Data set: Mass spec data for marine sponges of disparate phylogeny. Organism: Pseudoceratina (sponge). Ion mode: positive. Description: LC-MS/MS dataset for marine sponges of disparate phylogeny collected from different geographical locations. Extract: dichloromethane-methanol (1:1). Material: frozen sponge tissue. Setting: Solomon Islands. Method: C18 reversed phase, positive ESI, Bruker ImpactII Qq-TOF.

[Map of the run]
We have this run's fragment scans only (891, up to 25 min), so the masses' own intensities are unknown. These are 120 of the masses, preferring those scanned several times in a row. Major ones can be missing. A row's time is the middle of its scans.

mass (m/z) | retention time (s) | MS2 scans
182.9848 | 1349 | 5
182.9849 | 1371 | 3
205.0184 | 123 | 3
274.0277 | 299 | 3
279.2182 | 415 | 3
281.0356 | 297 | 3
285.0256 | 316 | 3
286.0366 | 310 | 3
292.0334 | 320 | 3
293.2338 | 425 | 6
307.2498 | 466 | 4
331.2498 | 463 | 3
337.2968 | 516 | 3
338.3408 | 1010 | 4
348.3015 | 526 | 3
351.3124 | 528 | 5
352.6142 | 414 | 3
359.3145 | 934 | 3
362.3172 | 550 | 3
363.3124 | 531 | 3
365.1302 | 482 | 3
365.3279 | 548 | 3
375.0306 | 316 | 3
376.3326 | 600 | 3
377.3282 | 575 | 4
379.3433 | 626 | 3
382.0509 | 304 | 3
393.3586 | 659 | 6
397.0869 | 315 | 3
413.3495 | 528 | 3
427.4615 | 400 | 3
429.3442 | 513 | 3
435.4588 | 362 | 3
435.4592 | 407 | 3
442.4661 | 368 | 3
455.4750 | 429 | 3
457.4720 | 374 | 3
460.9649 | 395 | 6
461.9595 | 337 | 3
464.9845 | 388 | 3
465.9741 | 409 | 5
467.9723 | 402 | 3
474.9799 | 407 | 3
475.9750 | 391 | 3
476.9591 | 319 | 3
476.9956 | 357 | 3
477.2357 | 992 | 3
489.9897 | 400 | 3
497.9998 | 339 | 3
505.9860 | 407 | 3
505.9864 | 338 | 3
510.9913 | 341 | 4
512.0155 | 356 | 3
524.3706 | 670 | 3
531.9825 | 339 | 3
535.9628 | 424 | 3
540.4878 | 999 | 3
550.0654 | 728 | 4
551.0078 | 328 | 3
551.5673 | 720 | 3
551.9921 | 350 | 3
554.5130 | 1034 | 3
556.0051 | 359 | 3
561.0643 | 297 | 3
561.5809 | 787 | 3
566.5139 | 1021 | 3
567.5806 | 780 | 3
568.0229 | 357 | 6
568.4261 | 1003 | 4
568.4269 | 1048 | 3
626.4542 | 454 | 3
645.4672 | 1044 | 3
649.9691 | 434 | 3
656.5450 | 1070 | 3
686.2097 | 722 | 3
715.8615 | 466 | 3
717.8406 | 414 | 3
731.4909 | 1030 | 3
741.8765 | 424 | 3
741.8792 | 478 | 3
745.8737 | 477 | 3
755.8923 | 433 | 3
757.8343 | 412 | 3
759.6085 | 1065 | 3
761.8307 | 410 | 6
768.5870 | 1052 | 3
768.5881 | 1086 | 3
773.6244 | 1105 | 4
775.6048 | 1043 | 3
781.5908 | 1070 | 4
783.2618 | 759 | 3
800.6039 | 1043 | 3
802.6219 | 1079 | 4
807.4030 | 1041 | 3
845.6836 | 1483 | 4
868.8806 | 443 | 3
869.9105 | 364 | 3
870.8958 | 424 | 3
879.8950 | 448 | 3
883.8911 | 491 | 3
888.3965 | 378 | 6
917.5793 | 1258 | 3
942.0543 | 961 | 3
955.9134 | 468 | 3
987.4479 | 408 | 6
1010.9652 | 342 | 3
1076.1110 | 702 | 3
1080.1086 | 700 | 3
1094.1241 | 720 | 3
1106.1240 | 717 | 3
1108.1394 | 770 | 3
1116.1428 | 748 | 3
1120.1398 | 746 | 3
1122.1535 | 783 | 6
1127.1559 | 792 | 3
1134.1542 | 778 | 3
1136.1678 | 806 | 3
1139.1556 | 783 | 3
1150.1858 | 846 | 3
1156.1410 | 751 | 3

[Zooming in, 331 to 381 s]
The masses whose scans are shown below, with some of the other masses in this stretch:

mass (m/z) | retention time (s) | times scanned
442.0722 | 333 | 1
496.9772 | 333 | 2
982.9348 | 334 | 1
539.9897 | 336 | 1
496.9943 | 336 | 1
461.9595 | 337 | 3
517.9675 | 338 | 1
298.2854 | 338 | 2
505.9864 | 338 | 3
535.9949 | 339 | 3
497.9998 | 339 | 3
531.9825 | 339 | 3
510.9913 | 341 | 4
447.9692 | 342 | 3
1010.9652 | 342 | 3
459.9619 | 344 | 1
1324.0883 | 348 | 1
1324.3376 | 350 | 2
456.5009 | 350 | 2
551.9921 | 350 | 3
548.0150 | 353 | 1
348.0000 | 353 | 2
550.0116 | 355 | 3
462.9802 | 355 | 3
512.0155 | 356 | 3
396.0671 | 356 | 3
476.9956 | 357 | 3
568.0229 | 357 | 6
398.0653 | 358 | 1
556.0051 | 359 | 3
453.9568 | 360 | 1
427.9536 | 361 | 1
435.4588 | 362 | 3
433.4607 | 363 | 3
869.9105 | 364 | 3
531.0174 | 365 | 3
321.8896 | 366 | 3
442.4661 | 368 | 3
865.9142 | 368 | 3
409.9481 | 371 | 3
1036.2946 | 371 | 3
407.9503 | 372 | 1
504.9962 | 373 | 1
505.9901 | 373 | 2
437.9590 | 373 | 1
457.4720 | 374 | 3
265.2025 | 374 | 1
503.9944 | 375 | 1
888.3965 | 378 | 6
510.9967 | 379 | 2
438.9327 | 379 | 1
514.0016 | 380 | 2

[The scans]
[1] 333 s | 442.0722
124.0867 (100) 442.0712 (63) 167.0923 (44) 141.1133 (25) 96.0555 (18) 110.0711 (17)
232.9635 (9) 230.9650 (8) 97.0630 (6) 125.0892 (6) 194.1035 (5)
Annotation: Ranked ion formulas (unconfirmed): C16H16N3O12+ 0.16.

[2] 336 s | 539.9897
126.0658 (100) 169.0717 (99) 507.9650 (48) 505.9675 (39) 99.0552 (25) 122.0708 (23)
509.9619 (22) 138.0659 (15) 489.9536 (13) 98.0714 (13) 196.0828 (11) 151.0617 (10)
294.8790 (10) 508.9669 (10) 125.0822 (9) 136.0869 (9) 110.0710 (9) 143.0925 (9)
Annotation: Losses from the precursor: CH4O to 507.9650. By mass alone: 99.0552 C4H7N2O+.

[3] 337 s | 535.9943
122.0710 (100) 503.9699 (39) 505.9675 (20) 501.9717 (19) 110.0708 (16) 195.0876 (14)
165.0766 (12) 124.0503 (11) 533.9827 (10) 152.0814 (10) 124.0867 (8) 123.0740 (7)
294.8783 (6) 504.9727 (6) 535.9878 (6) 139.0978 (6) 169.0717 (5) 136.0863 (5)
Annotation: C17H16BrFN3O11+ fits the precursor's mass; [M+H]+ of C17H15BrFN3O11. Structure not assigned.
Peak assignments: m/z 501.9717 C16H13BrN3O11+ (loss of CH3F); m/z 503.9699 C16H12BrFN3O10+ (loss of CH4O)

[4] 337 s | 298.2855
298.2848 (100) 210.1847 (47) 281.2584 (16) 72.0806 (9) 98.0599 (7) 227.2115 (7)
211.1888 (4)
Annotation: Ion C17H36N3O+, likely [M+H]+ of C17H35N3O; structure open. Confidence 0.95. Class: Carboximidic acids and derivatives.
Peak assignments: m/z 72.0806 C4H10N+; m/z 98.0599 C5H8NO+; m/z 210.1847 C13H24NO+ (loss of C4H12N2); m/z 227.2115 C13H27N2O+ (loss of C4H9N); m/z 281.2584 C17H33N2O+ (loss of NH3); m/z 298.2848 C17H36N3O+ (precursor)

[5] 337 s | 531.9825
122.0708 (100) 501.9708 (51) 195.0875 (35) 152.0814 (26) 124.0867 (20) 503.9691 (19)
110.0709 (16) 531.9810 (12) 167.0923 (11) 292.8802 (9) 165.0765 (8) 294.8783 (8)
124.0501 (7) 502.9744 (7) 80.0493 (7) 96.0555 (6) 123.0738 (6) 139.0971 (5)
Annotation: Ion C17H20Br2N5O5+, likely [M+H]+ of C17H19Br2N5O5; structure open. Confidence 0.78.
Structure candidates for C17H19Br2N5O5 [M+H]+, most likely first: COC1=C(Br)C(O)C2(C=C1Br)CC(C(=O)NCCc1c[nH]c(NC(C)=O)n1)=NO2 (in silico) 11%; something else 89%
Peak assignments: m/z 80.0493 C5H6N+; m/z 96.0555 C4H6N3+; m/z 110.0709 C5H8N3+; m/z 122.0708 C6H8N3+; m/z 124.0501 C5H6N3O+; m/z 124.0867 C6H10N3+; m/z 139.0971 C6H11N4+; m/z 152.0814 C7H10N3O+; m/z 165.0765 C7H9N4O+; m/z 167.0923 C7H11N4O+; m/z 195.0875 C8H11N4O2+; m/z 292.8802 C8H7Br2O2+; m/z 501.9708 C16H18Br2N5O4+ (loss of CH2O); m/z 531.9810 C17H20Br2N5O5+ (precursor)

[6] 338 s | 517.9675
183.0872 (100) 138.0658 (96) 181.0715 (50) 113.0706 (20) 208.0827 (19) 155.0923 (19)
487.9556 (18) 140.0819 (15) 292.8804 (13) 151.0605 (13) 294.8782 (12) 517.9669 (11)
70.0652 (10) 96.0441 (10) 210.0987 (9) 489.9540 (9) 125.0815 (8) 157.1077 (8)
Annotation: Ion C16H18Br2N5O5+, likely [M+H]+ of C16H17Br2N5O5; structure open. Confidence 0.95.
Structure candidates for C16H17Br2N5O5 [M+H]+, most likely first: COC1=C(Br)C(=O)C2(C=C1Br)CC(C(=O)NCCCC1NC(N)=NC1=O)=NO2 (in silico) 15%; something else 85%
Peak assignments: m/z 70.0652 C4H8N+; m/z 96.0441 C5H6NO+; m/z 113.0706 C5H9N2O+; m/z 125.0815 C5H9N4+; m/z 138.0658 C6H8N3O+; m/z 140.0819 C6H10N3O+; m/z 155.0923 C6H11N4O+; m/z 157.1077 C6H13N4O+; m/z 181.0715 C7H9N4O2+; m/z 183.0872 C7H11N4O2+; m/z 208.0827 C8H10N5O2+; m/z 210.0987 C8H12N5O2+; m/z 292.8804 C8H7Br2O2+; m/z 487.9556 C15H16Br2N5O4+ (loss of CH2O); m/z 517.9669 C16H18Br2N5O5+ (precursor)

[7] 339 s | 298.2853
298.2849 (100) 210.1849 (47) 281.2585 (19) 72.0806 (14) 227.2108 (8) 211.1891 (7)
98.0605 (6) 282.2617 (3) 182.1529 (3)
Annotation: Ion C17H36N3O+, likely [M+H]+ of C17H35N3O; structure open. Confidence 0.95. Class: Carboximidic acids and derivatives.
Peak assignments: m/z 72.0806 C4H10N+; m/z 98.0605 C5H8NO+; m/z 182.1529 C11H20NO+; m/z 210.1849 C13H24NO+ (loss of C4H12N2); m/z 227.2108 C13H27N2O+ (loss of C4H9N); m/z 281.2585 C17H33N2O+ (loss of NH3); m/z 298.2849 C17H36N3O+ (precursor)

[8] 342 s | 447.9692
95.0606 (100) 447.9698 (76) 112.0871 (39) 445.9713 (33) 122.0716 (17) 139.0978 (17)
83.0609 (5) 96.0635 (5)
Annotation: By mass alone: 95.0606 C5H7N2+, 83.0609 C4H7N2+.

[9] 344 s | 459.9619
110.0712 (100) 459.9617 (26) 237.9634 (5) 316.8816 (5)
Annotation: Ion C14H16Br2N5O3+, likely [M+H]+ of C14H15Br2N5O3; structure open. Confidence 0.95.
Structure candidates for C14H15Br2N5O3 [M+H]+, most likely first: N=c1[nH]cc(CCNC(=O)C(Cc2cc(Br)c(O)c(Br)c2)=NO)[nH]1 46%; something else 54%
Peak assignments: m/z 110.0712 C5H8N3+; m/z 316.8816 C10H7Br2O2+; m/z 459.9617 C14H16Br2N5O3+ (precursor)

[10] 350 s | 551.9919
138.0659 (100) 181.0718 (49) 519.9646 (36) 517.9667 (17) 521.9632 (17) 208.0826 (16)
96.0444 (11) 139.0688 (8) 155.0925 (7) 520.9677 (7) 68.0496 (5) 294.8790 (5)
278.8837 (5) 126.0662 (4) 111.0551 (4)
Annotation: Losses from the precursor: CH4O to 519.9646. By mass alone: 68.0496 C4H6N+.

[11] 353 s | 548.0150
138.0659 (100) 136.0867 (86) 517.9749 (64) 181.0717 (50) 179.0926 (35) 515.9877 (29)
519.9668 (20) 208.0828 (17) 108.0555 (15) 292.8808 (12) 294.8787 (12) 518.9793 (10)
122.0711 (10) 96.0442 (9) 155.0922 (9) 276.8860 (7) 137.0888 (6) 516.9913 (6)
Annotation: Ion C18H24Br2N5O5+, likely [M+H]+ of C18H23Br2N5O5; structure open. Confidence 0.96.
Peak assignments: m/z 96.0442 C5H6NO+; m/z 108.0555 C5H6N3+; m/z 122.0711 C6H8N3+; m/z 136.0867 C7H10N3+; m/z 138.0659 C6H8N3O+; m/z 155.0922 C6H11N4O+; m/z 179.0926 C8H11N4O+; m/z 181.0717 C7H9N4O2+; m/z 208.0828 C8H10N5O2+; m/z 515.9877 C17H20Br2N5O4+ (loss of CH4O)

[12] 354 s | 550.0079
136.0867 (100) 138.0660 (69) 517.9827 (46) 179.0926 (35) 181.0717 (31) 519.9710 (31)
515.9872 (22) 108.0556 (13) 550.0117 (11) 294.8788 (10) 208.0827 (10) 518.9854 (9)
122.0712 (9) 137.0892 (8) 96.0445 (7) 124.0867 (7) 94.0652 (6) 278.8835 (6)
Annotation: Losses from the precursor: CH4O to 517.9827. By mass alone: 94.0652 C6H8N+.

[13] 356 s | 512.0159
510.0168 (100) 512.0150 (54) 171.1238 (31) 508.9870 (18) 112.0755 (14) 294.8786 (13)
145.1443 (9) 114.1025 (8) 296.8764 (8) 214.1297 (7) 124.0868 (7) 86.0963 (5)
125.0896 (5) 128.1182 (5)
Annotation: By mass alone: 145.1443 C6H17N4+, 86.0963 C5H12N+.

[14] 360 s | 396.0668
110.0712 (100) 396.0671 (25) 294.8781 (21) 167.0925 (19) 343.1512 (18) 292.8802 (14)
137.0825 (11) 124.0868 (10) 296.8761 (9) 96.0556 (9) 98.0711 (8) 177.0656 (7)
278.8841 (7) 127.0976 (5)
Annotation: Ion C15H19BrN5O3+, likely [M+H]+ of C15H18BrN5O3; structure open. A better scan would help confirm this. Confidence 0.70.
Peak assignments: m/z 96.0556 C4H6N3+; m/z 98.0711 C4H8N3+; m/z 110.0712 C5H8N3+; m/z 124.0868 C6H10N3+; m/z 127.0976 C5H11N4+; m/z 137.0825 C6H9N4+; m/z 167.0925 C7H11N4O+; m/z 177.0656 C9H9N2O2+; m/z 396.0671 C15H19BrN5O3+ (precursor)

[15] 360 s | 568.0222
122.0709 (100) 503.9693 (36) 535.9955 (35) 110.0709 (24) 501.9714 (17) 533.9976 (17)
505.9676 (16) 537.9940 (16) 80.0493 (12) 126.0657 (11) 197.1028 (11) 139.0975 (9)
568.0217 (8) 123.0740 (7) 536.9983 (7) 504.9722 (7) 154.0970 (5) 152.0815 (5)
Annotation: Losses from the precursor: CH4O to 535.9955. By mass alone: 80.0493 C5H6N+.

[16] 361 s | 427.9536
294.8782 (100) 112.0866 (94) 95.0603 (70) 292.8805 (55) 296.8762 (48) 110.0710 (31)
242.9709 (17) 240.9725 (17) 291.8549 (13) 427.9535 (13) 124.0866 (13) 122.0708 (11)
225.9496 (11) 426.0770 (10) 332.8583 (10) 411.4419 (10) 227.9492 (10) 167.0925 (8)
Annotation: By mass alone: 95.0603 C5H7N2+.

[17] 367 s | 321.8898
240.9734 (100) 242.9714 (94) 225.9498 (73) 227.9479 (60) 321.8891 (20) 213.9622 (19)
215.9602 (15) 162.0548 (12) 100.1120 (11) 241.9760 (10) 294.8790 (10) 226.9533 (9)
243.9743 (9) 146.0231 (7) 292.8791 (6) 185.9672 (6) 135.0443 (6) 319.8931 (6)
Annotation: Likely inorganic or metal-containing ion. Confidence 0.80.

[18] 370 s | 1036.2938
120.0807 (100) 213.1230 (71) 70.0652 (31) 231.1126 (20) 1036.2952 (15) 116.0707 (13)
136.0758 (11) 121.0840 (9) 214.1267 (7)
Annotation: By mass alone: 120.0807 C8H10N+, 116.0707 C5H10NO2+, 70.0652 C4H8N+.

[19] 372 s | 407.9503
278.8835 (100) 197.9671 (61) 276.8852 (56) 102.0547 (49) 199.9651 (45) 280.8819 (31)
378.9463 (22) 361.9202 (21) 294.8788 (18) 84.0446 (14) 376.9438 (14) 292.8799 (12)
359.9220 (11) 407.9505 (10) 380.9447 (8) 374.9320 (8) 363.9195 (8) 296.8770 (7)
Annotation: Likely inorganic or metal-containing ion. Confidence 0.80.

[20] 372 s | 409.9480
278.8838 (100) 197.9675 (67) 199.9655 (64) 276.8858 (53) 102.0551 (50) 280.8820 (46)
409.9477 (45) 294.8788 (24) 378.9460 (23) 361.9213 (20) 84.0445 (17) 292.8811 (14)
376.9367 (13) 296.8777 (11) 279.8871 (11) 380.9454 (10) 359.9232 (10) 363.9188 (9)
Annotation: Likely inorganic or metal-containing ion. Confidence 0.80.

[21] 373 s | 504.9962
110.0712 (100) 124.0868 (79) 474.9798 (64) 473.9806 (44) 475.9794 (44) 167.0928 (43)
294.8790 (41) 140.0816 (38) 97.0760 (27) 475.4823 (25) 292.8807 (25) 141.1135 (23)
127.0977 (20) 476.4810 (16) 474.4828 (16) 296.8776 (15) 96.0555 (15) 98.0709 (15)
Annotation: By mass alone: 97.0760 C5H9N2+.

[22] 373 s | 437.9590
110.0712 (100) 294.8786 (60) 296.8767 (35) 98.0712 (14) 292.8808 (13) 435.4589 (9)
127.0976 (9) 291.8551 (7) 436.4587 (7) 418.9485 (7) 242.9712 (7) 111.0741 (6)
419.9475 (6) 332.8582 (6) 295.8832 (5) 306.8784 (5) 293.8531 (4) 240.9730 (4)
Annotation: Likely inorganic or metal-containing ion. Confidence 0.80.

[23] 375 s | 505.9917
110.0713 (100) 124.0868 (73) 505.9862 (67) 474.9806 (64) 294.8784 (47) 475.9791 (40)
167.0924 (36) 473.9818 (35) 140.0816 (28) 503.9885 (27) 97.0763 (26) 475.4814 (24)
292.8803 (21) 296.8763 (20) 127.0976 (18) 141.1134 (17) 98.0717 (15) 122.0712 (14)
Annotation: Losses from the precursor: CH2O to 475.9791. By mass alone: 97.0763 C5H9N2+.

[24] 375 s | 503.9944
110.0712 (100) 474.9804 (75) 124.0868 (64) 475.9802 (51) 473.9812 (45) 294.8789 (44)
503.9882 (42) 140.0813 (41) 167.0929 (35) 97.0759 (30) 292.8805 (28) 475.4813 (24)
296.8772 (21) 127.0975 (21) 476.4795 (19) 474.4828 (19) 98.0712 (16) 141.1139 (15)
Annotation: Losses from the precursor: CH2O to 473.9812. By mass alone: 97.0759 C5H9N2+.

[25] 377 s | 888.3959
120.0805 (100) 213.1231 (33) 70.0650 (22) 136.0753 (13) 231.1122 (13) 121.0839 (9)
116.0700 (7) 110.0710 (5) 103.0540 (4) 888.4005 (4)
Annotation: By mass alone: 120.0805 C8H10N+, 116.0700 C5H10NO2+, 70.0650 C4H8N+.

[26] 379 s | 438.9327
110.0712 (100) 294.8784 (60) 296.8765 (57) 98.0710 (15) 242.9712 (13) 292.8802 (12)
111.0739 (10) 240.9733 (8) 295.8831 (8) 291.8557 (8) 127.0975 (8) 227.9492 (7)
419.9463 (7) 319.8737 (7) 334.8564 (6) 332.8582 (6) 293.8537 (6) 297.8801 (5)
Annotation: Likely inorganic or metal-containing ion. Confidence 0.80.

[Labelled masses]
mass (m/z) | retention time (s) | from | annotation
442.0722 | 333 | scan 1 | unlabelled
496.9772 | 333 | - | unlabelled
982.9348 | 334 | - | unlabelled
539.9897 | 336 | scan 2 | unlabelled
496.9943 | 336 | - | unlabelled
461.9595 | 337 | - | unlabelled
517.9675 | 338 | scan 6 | probably C16H17Br2N5O5 [M+H]+
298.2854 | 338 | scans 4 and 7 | probably C17H35N3O [M+H]+
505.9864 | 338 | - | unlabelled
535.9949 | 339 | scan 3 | probably C17H15BrFN3O11 [M+H]+
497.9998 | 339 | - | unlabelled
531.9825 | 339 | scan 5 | probably C17H19Br2N5O5 [M+H]+
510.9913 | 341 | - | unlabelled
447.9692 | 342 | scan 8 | unlabelled
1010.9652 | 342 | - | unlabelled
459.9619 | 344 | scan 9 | probably C14H15Br2N5O3 [M+H]+
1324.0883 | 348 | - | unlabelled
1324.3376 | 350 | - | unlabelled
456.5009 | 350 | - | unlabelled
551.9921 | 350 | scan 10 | unlabelled
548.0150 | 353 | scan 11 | probably C18H23Br2N5O5 [M+H]+
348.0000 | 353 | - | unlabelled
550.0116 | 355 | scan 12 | unlabelled
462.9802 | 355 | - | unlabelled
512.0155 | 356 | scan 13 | unlabelled
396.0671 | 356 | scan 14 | probably C15H18BrN5O3 [M+H]+
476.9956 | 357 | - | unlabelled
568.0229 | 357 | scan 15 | unlabelled
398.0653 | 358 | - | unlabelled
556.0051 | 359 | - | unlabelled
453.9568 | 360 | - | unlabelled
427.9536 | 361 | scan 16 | unlabelled
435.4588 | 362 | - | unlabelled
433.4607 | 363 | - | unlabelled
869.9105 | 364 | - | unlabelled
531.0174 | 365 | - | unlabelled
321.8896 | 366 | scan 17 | probably an inorganic or metal-containing ion
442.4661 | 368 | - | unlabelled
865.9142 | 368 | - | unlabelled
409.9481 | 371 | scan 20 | probably an inorganic or metal-containing ion
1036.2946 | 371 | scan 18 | unlabelled
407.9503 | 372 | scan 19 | probably an inorganic or metal-containing ion
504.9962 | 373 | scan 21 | unlabelled
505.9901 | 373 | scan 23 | unlabelled
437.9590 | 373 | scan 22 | probably an inorganic or metal-containing ion
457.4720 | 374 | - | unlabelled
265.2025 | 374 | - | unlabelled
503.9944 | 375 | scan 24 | unlabelled
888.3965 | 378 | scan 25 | unlabelled
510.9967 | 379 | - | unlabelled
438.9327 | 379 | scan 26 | probably an inorganic or metal-containing ion
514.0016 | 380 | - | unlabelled